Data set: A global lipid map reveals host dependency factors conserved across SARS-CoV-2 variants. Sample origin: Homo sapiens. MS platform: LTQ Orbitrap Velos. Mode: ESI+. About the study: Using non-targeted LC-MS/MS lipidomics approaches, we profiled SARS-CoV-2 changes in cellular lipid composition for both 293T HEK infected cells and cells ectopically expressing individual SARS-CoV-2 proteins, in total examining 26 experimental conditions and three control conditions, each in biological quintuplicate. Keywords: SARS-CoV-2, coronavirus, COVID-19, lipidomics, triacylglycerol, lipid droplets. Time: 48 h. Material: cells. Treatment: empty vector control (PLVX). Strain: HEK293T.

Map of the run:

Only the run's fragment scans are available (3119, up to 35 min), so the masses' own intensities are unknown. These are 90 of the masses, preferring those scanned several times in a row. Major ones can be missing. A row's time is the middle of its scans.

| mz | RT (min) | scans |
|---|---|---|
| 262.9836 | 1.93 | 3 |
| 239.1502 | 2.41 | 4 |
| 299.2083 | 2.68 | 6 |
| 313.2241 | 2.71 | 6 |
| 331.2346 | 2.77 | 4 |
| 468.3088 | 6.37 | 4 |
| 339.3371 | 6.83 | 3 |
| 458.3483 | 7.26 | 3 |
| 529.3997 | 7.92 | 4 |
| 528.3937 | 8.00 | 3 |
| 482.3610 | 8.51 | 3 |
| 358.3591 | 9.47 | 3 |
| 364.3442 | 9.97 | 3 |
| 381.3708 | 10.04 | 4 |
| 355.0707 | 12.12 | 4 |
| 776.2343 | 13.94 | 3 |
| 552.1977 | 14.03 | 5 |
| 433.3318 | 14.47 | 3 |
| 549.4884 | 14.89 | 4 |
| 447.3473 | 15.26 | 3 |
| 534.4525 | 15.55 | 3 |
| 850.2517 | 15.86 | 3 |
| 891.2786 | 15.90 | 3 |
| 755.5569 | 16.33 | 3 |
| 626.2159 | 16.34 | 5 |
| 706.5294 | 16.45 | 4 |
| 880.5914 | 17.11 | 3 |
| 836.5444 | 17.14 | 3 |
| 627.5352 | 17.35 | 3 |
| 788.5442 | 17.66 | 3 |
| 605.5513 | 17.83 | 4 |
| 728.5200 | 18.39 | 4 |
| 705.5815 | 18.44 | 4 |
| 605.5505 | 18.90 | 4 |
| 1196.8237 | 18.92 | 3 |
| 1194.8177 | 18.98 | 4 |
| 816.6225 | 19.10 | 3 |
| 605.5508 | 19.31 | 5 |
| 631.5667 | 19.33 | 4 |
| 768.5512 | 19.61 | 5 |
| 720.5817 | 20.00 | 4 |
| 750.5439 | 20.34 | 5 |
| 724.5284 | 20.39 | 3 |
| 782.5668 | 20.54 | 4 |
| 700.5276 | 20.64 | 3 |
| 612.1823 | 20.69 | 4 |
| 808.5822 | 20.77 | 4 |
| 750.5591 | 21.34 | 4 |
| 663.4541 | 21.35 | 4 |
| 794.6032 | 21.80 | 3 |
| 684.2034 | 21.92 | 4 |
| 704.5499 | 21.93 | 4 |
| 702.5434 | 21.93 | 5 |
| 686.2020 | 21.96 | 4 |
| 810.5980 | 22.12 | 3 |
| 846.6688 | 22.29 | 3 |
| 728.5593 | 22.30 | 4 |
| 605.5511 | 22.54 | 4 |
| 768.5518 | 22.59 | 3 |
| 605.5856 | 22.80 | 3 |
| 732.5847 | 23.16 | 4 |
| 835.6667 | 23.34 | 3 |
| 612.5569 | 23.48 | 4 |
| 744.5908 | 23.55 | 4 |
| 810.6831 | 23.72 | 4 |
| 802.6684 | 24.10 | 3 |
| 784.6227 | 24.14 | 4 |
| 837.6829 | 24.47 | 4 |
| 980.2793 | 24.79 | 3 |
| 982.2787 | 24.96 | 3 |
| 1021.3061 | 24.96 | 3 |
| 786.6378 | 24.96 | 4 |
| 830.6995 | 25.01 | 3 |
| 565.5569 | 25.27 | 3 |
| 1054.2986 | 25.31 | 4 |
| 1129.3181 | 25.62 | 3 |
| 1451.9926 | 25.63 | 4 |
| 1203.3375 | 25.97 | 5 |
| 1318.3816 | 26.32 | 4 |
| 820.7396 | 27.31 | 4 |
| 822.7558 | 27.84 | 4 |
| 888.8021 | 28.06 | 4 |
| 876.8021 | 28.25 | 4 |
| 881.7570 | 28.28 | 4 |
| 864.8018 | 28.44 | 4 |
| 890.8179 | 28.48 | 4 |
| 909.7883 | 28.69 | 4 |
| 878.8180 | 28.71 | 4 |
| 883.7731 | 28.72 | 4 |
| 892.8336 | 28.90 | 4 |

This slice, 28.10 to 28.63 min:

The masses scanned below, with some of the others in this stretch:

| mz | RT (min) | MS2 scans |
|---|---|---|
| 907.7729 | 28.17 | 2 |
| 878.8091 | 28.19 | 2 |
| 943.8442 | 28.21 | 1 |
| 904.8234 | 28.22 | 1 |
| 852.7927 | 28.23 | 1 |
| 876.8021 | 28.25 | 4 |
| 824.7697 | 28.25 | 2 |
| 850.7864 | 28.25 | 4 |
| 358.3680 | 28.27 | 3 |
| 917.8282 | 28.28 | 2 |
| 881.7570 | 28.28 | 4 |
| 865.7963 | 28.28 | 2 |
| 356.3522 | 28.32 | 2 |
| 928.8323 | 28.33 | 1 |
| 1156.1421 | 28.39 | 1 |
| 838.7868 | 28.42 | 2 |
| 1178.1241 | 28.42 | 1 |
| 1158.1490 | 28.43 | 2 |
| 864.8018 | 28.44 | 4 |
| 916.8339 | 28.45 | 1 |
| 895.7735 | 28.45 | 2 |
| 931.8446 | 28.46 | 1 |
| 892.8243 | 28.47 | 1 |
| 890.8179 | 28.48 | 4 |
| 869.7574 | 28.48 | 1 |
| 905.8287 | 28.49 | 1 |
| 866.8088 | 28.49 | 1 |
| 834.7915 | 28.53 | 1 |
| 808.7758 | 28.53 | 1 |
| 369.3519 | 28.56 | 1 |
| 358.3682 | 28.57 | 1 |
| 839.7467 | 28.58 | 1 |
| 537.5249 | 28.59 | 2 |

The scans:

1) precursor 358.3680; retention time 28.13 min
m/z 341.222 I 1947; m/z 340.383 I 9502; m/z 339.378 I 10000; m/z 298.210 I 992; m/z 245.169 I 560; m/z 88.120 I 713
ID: Tentative composition C22H48NO2+. Some main peaks are unassigned, so the spectrum may be mixed.

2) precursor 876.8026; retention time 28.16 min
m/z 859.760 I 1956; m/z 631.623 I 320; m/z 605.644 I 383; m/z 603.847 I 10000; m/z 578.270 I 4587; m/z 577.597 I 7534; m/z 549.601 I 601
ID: Tentative composition C55H106NO6+. Some main peaks are unassigned, so the spectrum may be mixed.

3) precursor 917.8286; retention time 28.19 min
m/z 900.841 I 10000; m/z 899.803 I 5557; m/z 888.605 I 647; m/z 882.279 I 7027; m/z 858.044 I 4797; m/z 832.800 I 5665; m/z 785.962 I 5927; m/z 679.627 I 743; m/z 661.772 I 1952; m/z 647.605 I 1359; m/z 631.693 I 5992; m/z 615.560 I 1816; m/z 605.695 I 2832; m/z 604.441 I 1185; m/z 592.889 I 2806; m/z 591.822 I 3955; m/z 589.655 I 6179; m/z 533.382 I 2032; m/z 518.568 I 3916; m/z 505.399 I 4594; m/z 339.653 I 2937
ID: Tentative composition C57H109N2O6+. This ion alone may not settle the call.

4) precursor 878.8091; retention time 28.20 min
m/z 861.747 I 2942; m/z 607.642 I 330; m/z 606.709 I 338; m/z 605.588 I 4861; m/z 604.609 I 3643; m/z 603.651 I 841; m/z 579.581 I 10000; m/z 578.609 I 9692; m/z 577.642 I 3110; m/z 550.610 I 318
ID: Tentative composition C55H106NO6+. The selected precursor is its M+2 isotope peak.

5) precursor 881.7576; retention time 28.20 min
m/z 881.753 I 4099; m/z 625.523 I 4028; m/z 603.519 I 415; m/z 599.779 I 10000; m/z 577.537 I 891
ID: Composition C55H102NaO6+; not identified further. This scan alone may not settle the call. Some main peaks are unassigned, so the spectrum may be mixed.

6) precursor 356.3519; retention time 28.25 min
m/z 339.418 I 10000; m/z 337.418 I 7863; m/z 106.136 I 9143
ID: Tentative composition C22H46NO2+.

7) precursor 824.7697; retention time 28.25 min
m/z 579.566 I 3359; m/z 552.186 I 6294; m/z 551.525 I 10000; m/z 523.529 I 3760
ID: Tentative composition C51H102NO6+.

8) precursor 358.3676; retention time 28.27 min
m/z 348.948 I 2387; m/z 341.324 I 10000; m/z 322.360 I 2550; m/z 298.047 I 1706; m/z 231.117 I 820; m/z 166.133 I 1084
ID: Tentative composition C22H48NO2+. This scan alone may not settle the call.

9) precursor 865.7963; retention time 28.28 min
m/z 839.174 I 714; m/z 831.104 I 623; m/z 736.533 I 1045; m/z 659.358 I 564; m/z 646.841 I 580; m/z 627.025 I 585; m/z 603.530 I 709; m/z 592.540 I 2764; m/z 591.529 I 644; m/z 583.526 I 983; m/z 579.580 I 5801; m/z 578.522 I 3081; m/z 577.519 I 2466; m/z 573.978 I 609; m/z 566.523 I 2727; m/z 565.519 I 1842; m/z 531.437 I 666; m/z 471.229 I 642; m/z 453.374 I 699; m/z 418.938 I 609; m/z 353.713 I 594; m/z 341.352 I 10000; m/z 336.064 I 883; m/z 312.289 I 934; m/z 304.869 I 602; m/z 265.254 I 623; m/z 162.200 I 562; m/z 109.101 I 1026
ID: Tentative composition C53H105N2O6+. This scan alone may not settle the call.

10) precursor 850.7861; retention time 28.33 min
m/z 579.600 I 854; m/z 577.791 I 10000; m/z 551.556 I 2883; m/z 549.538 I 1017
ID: Tentative composition C53H104NO6+. This scan alone may not settle the call. Some main peaks are unassigned, so the spectrum may be mixed.

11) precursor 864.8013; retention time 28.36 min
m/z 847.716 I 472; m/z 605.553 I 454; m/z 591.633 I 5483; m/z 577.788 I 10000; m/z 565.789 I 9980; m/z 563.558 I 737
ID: Tentative composition C54H106NO6+. This scan alone may not settle the call. Some main peaks are unassigned, so the spectrum may be mixed.

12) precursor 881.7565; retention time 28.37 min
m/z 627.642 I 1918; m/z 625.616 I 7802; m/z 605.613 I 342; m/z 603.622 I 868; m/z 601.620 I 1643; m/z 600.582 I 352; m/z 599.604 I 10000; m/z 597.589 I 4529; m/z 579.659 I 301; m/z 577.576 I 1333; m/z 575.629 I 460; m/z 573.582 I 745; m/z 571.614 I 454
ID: Composition C55H102NaO6+; not identified further. This scan alone may not settle the call.

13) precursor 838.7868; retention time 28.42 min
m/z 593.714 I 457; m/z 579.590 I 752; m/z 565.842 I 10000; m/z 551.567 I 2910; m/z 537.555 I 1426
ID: Tentative composition C52H104NO6+. This scan alone may not settle the call. Some main peaks are unassigned, so the spectrum may be mixed.

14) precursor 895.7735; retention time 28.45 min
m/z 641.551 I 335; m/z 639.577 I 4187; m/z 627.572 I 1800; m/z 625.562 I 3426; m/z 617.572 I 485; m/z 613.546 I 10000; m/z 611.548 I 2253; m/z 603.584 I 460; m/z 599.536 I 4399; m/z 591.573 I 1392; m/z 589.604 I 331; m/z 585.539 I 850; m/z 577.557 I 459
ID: Composition C56H104NaO6+; not identified further. This scan alone may not settle the call.

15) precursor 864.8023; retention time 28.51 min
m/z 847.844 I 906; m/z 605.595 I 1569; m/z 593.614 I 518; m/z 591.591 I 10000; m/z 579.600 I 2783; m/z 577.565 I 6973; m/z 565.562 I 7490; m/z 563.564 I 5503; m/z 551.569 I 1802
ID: Composition C54H106NO6+; not identified further. This scan alone may not settle the call.

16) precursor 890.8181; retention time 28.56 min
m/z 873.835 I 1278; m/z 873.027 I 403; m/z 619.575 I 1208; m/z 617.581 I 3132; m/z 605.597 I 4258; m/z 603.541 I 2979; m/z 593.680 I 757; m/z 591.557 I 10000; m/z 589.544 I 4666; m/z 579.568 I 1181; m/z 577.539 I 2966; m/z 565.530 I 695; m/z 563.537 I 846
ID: Composition C56H108NO6+; not identified further.

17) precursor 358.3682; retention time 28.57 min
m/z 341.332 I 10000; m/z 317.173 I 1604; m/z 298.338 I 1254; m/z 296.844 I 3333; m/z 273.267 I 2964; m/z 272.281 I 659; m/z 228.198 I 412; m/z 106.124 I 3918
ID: Tentative composition C22H48NO2+.

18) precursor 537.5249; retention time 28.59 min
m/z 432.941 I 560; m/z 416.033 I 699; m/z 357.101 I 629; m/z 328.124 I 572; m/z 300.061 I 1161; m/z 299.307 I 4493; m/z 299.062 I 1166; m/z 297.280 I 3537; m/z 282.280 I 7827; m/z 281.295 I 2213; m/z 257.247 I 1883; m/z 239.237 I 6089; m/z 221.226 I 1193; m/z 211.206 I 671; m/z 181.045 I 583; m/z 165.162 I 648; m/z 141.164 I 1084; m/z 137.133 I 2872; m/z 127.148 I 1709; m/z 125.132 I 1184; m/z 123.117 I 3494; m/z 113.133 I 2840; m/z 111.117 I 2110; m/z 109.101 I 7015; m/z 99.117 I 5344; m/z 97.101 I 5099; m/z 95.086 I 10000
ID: Fragments with one fitting formula: 141.164 C10H21+, 137.133 C10H17+, 127.148 C9H19+, 125.132 C9H17+, 123.117 C9H15+, 113.133 C8H17+, 111.117 C8H15+, 109.101 C8H13+, 99.117 C7H15+, 97.101 C7H13+, 95.086 C7H11+. No confident formula. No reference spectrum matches.

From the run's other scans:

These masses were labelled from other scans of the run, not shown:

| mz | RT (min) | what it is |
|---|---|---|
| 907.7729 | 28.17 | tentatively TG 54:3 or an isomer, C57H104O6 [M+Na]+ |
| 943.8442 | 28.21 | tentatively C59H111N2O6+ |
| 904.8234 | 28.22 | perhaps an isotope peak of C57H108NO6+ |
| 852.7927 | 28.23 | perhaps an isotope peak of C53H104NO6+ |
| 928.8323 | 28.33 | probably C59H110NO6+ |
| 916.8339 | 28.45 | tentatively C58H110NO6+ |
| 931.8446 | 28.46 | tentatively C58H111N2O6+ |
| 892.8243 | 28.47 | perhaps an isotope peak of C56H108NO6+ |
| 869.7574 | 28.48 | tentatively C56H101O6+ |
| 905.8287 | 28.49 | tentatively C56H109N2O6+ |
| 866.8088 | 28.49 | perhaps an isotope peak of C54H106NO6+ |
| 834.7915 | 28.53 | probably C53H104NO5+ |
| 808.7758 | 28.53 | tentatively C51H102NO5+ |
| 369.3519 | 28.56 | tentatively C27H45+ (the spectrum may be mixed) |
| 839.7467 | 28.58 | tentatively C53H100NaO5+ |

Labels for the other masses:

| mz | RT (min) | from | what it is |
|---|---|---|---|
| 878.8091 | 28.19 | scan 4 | perhaps an isotope peak of C55H106NO6+ |
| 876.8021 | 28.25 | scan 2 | tentatively C55H106NO6+ (the spectrum may be mixed) |
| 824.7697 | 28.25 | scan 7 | tentatively C51H102NO6+ |
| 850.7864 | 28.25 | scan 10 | tentatively C53H104NO6+ (the spectrum may be mixed) |
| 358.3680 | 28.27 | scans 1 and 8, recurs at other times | tentatively C22H48NO2+ (the spectrum may be mixed) (perhaps background, or a peak's tail) |
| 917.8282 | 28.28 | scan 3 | tentatively C57H109N2O6+ |
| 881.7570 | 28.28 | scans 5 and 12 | probably C55H102NaO6+ (the spectrum may be mixed) |
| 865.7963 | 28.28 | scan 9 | tentatively C53H105N2O6+ |
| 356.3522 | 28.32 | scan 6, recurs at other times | tentatively C22H46NO2+ (perhaps background, or a peak's tail) |
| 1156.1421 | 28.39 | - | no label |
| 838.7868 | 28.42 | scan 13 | tentatively C52H104NO6+ (the spectrum may be mixed) |
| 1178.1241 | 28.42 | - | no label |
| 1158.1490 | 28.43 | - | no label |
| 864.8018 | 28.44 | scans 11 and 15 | tentatively C54H106NO6+ (the spectrum may be mixed) |
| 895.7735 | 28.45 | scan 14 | probably C56H104NaO6+ |
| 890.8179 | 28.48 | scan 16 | probably C56H108NO6+ |
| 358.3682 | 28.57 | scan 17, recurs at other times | tentatively C22H48NO2+ (perhaps background, or a peak's tail) |
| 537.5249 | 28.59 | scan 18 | no label |